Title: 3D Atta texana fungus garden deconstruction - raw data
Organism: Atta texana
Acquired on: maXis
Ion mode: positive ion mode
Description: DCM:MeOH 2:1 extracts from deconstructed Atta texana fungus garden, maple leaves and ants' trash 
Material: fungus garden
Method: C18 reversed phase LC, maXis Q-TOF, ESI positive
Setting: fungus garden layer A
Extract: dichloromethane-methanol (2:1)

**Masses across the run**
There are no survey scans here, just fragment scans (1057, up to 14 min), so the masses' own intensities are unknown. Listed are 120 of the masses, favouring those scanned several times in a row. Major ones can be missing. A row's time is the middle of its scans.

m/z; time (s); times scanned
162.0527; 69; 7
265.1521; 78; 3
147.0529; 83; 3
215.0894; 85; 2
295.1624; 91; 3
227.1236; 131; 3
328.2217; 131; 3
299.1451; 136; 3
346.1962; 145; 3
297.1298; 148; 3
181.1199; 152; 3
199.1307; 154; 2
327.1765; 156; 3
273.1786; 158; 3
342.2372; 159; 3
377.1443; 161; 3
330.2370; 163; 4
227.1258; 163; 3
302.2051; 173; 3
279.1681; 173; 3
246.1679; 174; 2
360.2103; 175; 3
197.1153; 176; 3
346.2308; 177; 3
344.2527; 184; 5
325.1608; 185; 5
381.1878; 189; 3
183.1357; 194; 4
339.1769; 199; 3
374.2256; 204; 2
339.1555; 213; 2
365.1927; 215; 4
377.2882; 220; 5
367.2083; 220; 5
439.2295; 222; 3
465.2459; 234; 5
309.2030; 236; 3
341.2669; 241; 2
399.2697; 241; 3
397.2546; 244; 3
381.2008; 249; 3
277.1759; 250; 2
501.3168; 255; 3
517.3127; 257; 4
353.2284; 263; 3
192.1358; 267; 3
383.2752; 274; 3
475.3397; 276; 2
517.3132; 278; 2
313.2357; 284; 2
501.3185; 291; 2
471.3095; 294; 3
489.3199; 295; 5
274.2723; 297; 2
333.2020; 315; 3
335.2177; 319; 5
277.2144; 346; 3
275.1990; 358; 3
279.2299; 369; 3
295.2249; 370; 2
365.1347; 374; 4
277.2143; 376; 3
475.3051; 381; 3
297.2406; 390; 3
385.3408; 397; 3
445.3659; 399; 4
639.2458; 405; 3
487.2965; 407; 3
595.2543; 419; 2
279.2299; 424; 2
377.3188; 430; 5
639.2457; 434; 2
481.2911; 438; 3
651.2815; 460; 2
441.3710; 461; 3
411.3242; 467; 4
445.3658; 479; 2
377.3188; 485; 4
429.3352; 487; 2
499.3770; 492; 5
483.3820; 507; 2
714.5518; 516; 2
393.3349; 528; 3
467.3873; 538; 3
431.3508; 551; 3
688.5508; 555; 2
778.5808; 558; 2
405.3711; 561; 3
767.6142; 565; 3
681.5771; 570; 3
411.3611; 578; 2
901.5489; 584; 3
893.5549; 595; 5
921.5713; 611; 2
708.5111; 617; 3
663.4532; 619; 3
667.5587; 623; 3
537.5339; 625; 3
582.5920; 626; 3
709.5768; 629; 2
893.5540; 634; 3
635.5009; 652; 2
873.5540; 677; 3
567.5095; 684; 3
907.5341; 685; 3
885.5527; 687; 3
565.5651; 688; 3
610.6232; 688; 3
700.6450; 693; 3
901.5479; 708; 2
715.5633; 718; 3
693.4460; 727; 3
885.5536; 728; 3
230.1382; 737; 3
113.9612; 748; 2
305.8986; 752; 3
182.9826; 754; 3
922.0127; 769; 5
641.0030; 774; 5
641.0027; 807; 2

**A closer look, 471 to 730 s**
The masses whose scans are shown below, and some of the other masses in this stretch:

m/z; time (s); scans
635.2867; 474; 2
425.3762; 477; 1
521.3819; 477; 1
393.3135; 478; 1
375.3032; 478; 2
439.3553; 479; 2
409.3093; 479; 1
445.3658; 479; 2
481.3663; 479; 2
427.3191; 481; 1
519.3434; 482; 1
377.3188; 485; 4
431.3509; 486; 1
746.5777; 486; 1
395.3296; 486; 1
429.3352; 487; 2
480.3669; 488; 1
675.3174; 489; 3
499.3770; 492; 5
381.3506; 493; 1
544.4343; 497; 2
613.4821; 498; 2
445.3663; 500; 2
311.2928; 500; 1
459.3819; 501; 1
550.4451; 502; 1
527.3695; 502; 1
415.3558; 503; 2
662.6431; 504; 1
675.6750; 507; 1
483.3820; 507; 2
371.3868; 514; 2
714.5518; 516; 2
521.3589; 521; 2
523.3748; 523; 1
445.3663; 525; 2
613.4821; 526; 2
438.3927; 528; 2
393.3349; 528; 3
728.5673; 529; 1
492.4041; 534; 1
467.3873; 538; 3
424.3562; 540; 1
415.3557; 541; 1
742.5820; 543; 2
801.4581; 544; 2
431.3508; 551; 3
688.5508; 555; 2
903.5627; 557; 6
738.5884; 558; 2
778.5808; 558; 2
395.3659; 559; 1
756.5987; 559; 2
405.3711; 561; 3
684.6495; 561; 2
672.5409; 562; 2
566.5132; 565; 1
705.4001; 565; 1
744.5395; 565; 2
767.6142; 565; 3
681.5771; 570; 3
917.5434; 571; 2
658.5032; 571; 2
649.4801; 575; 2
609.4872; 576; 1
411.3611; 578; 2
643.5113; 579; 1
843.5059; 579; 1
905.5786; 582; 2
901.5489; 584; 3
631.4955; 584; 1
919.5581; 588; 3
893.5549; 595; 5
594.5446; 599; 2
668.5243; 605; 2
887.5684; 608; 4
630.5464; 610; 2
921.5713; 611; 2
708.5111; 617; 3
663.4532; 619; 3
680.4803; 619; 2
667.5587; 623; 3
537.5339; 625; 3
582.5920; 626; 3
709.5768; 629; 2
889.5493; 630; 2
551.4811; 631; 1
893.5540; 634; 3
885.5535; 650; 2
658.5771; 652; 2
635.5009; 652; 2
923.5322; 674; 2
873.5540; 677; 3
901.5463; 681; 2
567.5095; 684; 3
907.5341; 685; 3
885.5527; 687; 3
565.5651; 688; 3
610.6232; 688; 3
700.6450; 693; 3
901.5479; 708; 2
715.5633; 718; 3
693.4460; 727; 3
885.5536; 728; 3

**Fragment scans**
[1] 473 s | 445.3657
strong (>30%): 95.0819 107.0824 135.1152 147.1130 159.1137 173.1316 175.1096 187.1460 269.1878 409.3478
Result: Composition C29H49O3+; not identified further. This scan alone may not settle the call. Much of the strong signal is not assigned to this ion.

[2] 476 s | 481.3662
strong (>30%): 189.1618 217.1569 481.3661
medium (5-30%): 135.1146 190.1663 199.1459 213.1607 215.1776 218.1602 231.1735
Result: Composition C32H49O3+; not identified further. This scan alone may not settle the call.

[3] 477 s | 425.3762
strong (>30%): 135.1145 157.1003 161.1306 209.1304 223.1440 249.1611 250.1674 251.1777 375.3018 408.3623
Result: By mass alone: 157.1003 C12H13+.

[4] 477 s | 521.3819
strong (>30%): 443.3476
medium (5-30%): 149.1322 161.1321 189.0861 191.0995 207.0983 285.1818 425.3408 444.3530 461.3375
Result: Ion formula probably C31H53O6+. This scan alone may not settle the call.

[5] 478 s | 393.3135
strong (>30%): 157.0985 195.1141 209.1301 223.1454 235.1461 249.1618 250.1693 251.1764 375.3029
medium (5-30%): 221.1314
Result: Ion formula probably C28H41O+. Another ion of the same compound would help confirm this.

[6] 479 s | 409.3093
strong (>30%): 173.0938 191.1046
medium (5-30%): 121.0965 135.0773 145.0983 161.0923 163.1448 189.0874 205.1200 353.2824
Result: Ion formula probably C28H41O2+. This scan alone may not settle the call. Much of the strong signal is not assigned to this ion.

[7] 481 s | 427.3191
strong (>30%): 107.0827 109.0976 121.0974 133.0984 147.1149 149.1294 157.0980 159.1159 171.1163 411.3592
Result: Ion formula probably C28H43O3+. This scan alone may not settle the call. Much of the strong signal is not assigned to this ion.

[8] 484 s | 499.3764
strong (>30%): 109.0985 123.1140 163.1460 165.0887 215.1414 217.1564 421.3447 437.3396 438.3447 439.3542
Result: Composition C32H51O4+; not identified further. This scan alone may not settle the call. Much of the strong signal is not assigned to this ion.

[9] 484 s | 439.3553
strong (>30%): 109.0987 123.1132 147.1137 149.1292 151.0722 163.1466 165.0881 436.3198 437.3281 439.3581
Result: Composition C30H47O2+; not identified further. This scan alone may not settle the call. Much of the strong signal is not assigned to this ion.

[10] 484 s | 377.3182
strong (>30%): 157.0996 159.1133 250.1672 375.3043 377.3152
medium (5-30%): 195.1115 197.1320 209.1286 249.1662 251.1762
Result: Ion formula probably C28H41+. This scan alone may not settle the call.

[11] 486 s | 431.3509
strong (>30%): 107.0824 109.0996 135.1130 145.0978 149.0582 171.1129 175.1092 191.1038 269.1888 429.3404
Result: Composition C28H47O3+; not identified further. Much of the strong signal is not assigned to this ion.

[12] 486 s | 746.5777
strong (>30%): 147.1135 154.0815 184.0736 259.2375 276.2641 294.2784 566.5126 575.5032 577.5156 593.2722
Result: Losses from the precursor: C6H12O6 to 566.5126.

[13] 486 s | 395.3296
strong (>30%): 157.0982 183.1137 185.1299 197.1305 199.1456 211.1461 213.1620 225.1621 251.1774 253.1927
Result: Ion formula probably C28H43O+. Another ion of the same compound would help confirm this. Much of the strong signal is not assigned to this ion.

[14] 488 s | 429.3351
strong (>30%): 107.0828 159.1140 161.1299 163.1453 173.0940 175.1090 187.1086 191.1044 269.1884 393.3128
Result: Composition C28H45O3+; not identified further. This scan alone may not settle the call. Much of the strong signal is not assigned to this ion.

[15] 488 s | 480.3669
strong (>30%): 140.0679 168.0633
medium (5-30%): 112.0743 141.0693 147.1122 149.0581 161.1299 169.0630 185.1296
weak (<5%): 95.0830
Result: Ion formula probably C28H50NO5+. This scan alone may not settle the call. Much of the strong signal is not assigned to this ion.

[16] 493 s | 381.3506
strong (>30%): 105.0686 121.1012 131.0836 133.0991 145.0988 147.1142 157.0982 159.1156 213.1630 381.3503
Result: Unknown.

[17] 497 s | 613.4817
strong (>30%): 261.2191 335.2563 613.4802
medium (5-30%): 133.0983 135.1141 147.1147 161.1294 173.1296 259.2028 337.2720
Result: Composition C39H65O5+; not identified further. This scan alone may not settle the call. Much of the strong signal is not assigned to this ion.

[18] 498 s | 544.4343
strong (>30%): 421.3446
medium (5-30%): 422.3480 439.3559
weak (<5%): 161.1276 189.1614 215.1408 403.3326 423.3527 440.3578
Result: C34H58NO4+; most likely C34H54O4 as [M+NH4]+. No structure assigned. Much of the strong signal is not assigned to this ion.

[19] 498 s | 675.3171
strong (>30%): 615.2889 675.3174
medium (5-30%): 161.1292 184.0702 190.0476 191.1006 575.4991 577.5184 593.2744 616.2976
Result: Ion formula probably C40H43N4O6+. This scan alone may not settle the call.
Peaks: 675.3174 precursor | 593.2744 C35H37N4O5+ (C5H6O lost) | 161.1292 C7H17N2O2+

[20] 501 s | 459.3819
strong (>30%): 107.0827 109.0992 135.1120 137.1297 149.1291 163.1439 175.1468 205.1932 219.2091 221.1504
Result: Ion formula probably C30H51O3+. Another ion of the same compound would help confirm this. Much of the strong signal is not assigned to this ion.

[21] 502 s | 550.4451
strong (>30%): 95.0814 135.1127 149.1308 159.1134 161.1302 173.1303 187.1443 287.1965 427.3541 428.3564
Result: By mass alone: 135.1127 C5H15N2O2+.

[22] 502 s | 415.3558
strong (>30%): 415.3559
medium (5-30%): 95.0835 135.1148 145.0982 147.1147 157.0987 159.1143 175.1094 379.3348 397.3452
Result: Composition C28H47O2+; not identified further. This scan alone may not settle the call.

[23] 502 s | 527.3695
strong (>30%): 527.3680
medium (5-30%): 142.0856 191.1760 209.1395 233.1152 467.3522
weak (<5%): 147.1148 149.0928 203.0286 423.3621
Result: Ion formula probably C31H52NaO5+.

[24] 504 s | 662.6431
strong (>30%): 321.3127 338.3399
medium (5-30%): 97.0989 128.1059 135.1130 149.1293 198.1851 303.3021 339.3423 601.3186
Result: Ion formula probably C43H84NO3+. This scan alone may not settle the call.

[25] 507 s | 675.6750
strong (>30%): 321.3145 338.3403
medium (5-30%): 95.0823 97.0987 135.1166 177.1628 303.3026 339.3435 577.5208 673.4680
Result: Ion formula probably C44H87N2O2+. Another ion of the same compound would help confirm this.
Peaks: 338.3403 C22H44NO+ | 321.3145 C22H41O+ | 177.1628 C13H21+ | 135.1166 C10H15+

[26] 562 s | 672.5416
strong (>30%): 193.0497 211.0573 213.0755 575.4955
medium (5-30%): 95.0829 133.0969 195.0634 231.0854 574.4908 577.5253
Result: Ion formula probably C38H74NO8+. This scan alone may not settle the call.
Peaks: 231.0854 C10H15O6+ | 213.0755 C10H13O5+ | 193.0497 C10H9O4+

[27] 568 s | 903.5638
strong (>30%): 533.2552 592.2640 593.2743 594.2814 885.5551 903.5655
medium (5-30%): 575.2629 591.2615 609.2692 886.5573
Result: C55H75N4O7+; most likely C55H74N4O7 as [M+H]+. No structure assigned. Class: Tetrapyrroles and derivatives.
Peaks: 903.5655 precursor | 886.5573 C55H74N4O6+• | 885.5551 C55H73N4O6+ (H2O lost) | 609.2692 C35H37N4O6+ | 594.2814 C37H40NO6+ | 593.2743 C35H37N4O5+ | 591.2615 C35H35N4O5+ | 575.2629 C35H35N4O4+

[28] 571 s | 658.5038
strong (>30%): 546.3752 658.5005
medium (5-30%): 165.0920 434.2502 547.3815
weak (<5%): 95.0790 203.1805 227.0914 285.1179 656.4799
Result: Unassigned.

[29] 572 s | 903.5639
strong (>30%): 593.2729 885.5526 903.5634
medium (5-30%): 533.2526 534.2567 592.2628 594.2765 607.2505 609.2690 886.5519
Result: C55H75N4O7+; most likely C55H74N4O7 as [M+H]+. No structure assigned. Class: Tetrapyrroles and derivatives.
Peaks: 903.5634 precursor | 885.5526 C55H73N4O6+ (H2O lost) | 609.2690 C35H37N4O6+ | 593.2729 C35H37N4O5+ | 534.2567 C30H36N3O6+

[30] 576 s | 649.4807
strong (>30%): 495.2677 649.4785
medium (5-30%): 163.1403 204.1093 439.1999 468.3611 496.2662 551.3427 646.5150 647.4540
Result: Unassigned.

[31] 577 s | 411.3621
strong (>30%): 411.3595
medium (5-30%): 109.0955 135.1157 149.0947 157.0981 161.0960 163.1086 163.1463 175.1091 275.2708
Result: Ion formula probably C29H47O+.

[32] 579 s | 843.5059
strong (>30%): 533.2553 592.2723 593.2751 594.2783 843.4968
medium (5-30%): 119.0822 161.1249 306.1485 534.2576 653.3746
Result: No confident match or formula.

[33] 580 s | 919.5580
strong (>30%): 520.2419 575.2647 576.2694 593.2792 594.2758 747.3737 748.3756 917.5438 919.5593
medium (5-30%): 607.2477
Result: Ion formula probably C55H75N4O8+. This scan alone may not settle the call.
Peaks: 919.5593 precursor | 747.3737 C44H51N4O7+ | 593.2792 C37H39NO6+• | 520.2419 C29H34N3O6+

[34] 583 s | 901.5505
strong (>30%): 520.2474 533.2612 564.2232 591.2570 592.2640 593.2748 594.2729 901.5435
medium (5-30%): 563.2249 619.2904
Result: Ion formula probably C55H73N4O7+. This scan alone may not settle the call.
Peaks: 901.5435 precursor | 619.2904 C37H39N4O5+ | 593.2748 C35H37N4O5+ | 591.2570 C35H35N4O5+ | 564.2232 C34H32N2O6+• | 520.2474 C34H34NO4+

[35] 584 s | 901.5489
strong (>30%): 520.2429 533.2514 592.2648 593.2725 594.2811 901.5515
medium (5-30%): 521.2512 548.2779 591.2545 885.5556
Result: Ion formula probably C55H73N4O7+. This scan alone may not settle the call.
Peaks: 901.5515 precursor | 594.2811 C35H38N4O5+• | 593.2725 C35H37N4O5+ | 592.2648 C35H36N4O5+• | 533.2514 C32H37O7+ | 521.2512 C31H37O7+ | 520.2429 C29H34N3O6+

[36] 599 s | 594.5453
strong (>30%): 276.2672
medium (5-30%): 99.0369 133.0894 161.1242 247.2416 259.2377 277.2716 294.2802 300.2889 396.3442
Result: Composition C37H72NO4+; not identified further.
Peaks: 300.2889 C18H38NO2+ | 294.2802 C19H36NO+ | 276.2672 C19H34N+ | 247.2416 C18H31+

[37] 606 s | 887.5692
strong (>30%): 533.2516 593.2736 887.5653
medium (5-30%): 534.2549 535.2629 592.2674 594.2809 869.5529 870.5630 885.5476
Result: C55H75N4O6+; most likely C55H74N4O6 as [M+H]+. No structure assigned. Class: Tetrapyrroles and derivatives.
Peaks: 887.5653 precursor | 869.5529 C55H73N4O5+ (H2O lost) | 594.2809 C35H38N4O5+• | 593.2736 C35H37N4O5+ | 592.2674 C37H38NO6+

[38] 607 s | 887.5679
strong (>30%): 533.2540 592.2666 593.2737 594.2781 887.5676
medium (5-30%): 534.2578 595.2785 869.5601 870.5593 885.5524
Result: C55H75N4O6+; most likely C55H74N4O6 as [M+H]+. No structure assigned. Class: Tetrapyrroles and derivatives.
Peaks: 887.5676 precursor | 869.5601 C55H73N4O5+ (H2O lost) | 593.2737 C35H37N4O5+ | 592.2666 C37H38NO6+ | 533.2540 C33H33N4O3+

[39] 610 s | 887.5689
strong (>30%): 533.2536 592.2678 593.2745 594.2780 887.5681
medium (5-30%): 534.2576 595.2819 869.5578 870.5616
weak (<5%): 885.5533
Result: C55H75N4O6+; most likely C55H74N4O6 as [M+H]+. No structure assigned. Class: Tetrapyrroles and derivatives.
Peaks: 887.5681 precursor | 870.5616 C55H74N4O5+• | 869.5578 C55H73N4O5+ (H2O lost) | 593.2745 C35H37N4O5+ | 592.2678 C37H38NO6+ | 533.2536 C33H33N4O3+

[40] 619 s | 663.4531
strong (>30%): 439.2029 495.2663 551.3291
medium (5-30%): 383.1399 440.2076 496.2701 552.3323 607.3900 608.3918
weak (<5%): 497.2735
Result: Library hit: Tris(2,4-di-tert-butylphenyl)phosphate; C42H63O4P; [M+H]+; c1(OP(=O)(Oc2ccc(C(C)(C)C)cc2C(C)(C)C)Oc2ccc(C(C)(C)C)cc2C(C)(C)C)ccc(C(C)(C)C)cc1C(C)(C)C. Belongs to Organic phosphoric acids and derivatives.
Peaks: 607.3900 C38H56O4P+ (C4H8 lost) | 551.3291 C34H48O4P+ | 495.2663 C30H40O4P+ | 439.2029 C26H32O4P+ | 383.1399 C22H24O4P+

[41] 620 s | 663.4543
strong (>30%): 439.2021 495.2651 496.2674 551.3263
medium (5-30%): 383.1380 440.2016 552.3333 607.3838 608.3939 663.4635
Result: Level 2: Tris(2,4-di-tert-butylphenyl)phosphate | C42H63O4P | [M+H]+ | CC(C)(C)c1ccc(OP(=O)(Oc2ccc(C(C)(C)C)cc2C(C)(C)C)Oc2ccc(C(C)(C)C)cc2C(C)(C)C)c(C(C)(C)C)c1 A positional isomer or stereoisomer could give the same spectrum. (Organic acids and derivatives / Organic phosphoric acids and derivatives).
Peaks: 552.3333 C34H49O4P+• | 551.3263 C34H48O4P+ | 495.2651 C30H40O4P+ | 439.2021 C26H32O4P+

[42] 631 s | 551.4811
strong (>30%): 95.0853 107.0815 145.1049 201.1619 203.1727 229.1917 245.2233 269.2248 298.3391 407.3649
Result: Ion formula probably C38H63O2+.

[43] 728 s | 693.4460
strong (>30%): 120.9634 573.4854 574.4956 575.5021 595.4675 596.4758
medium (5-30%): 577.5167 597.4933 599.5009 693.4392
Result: Lipid PA 34:3 (C37H67O8P, [M+Na]+); chains and positions are not fixed.
Peaks: 693.4392 precursor | 596.4758 C37H65NaO4+• | 595.4675 C37H64NaO4+ (H3PO4 lost) | 573.4854 C35H66NaO4+

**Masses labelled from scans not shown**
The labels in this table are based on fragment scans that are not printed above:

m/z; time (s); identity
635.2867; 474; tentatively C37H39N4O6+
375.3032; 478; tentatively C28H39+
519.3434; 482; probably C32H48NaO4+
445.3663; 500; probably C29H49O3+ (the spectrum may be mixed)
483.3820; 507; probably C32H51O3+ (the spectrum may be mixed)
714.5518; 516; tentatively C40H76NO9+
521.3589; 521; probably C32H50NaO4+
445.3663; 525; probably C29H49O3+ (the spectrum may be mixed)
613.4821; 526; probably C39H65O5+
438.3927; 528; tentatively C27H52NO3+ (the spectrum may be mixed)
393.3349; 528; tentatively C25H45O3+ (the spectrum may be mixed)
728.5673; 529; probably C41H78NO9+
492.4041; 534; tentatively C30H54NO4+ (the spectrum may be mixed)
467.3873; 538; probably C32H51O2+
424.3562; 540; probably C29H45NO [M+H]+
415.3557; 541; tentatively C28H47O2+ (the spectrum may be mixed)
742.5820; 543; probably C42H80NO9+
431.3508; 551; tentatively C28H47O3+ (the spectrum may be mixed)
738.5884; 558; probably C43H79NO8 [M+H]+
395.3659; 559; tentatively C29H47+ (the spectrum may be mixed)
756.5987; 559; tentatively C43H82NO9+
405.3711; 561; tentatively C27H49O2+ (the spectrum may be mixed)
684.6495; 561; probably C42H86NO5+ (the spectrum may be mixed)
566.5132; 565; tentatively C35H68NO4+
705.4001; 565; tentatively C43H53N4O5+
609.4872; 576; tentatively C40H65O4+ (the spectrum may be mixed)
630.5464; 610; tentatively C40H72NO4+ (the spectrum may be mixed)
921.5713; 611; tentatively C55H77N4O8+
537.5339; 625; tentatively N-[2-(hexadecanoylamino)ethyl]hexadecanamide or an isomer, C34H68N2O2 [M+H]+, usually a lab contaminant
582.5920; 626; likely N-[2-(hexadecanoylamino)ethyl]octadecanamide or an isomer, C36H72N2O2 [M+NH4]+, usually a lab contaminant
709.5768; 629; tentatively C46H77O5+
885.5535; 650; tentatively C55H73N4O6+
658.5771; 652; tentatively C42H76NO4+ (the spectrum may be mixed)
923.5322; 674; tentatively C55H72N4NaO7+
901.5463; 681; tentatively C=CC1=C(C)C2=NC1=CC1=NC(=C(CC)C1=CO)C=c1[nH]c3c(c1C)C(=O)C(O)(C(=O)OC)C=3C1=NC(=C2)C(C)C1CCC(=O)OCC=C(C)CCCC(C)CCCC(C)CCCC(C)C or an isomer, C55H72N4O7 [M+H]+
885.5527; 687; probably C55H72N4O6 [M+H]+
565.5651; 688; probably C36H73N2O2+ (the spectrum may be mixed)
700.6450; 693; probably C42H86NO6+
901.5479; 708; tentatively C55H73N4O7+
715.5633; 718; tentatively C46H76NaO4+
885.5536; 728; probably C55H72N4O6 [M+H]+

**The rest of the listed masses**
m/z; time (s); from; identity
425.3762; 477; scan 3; unassigned
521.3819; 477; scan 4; tentatively C31H53O6+
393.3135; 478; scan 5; tentatively C28H41O+
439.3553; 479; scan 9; probably C30H47O2+ (the spectrum may be mixed)
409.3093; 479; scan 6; tentatively C28H41O2+ (the spectrum may be mixed)
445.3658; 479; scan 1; probably C29H49O3+ (the spectrum may be mixed)
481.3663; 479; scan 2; probably C32H49O3+
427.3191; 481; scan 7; tentatively C28H43O3+ (the spectrum may be mixed)
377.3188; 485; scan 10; tentatively C28H41+
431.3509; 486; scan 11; probably C28H47O3+ (the spectrum may be mixed)
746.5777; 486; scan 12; unassigned
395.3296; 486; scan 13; tentatively C28H43O+ (the spectrum may be mixed)
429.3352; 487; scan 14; probably C28H45O3+ (the spectrum may be mixed)
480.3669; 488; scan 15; tentatively C28H50NO5+ (the spectrum may be mixed)
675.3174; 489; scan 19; tentatively C40H43N4O6+
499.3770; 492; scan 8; probably C32H51O4+ (the spectrum may be mixed)
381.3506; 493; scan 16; unassigned
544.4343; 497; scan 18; probably C34H54O4 [M+NH4]+ (the spectrum may be mixed)
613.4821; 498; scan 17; probably C39H65O5+ (the spectrum may be mixed)
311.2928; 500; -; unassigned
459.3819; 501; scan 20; tentatively C30H51O3+ (the spectrum may be mixed)
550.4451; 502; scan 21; unassigned
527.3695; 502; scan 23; tentatively C31H52NaO5+
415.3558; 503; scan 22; probably C28H47O2+
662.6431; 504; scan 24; tentatively C43H84NO3+
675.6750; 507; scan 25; tentatively C44H87N2O2+
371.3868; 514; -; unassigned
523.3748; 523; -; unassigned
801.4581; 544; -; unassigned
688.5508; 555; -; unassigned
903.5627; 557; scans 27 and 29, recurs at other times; probably C55H74N4O7 [M+H]+ (perhaps background, or a peak's tail)
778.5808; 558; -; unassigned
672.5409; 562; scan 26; tentatively C38H74NO8+
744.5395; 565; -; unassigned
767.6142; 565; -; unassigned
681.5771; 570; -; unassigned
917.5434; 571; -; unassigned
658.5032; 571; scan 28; unassigned
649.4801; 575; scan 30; unassigned
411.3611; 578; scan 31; tentatively C29H47O+
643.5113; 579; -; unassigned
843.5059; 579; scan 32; unassigned
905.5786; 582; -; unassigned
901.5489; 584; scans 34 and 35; tentatively C55H73N4O7+
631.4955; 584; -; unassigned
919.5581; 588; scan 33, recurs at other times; tentatively C55H75N4O8+ (perhaps background, or a peak's tail)
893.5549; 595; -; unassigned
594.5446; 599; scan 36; C37H72NO4+
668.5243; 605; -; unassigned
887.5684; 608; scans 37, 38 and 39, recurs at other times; probably C55H74N4O6 [M+H]+ (perhaps background, or a peak's tail)
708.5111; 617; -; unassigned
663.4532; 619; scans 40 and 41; putatively Tris(2,4-di-tert-butylphenyl)phosphate, C42H63O4P [M+H]+, usually a lab contaminant
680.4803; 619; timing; probably [M+NH4]+ of the molecule that gives 663.4532 (putatively Tris(2,4-di-tert-butylphenyl)phosphate), usually a lab contaminant
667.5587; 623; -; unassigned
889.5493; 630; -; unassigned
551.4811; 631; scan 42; tentatively C38H63O2+
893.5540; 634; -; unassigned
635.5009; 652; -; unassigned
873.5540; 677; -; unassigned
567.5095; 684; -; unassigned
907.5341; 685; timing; probably [M+Na]+ of the molecule that gives 885.5527 (C55H72N4O6)
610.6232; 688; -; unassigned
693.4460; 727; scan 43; PA 34:3, C37H67O8P [M+Na]+

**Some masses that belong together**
- At 619 s, 2 masses probably come from one molecule, putatively Tris(2,4-di-tert-butylphenyl)phosphate (C42H63O4P), usually a lab contaminant: 663.4532 [M+H]+ and 680.4803 [M+NH4]+.
- At 687 s, 2 masses probably come from one molecule, C55H72N4O6: 885.5527 [M+H]+ and 907.5341 [M+Na]+.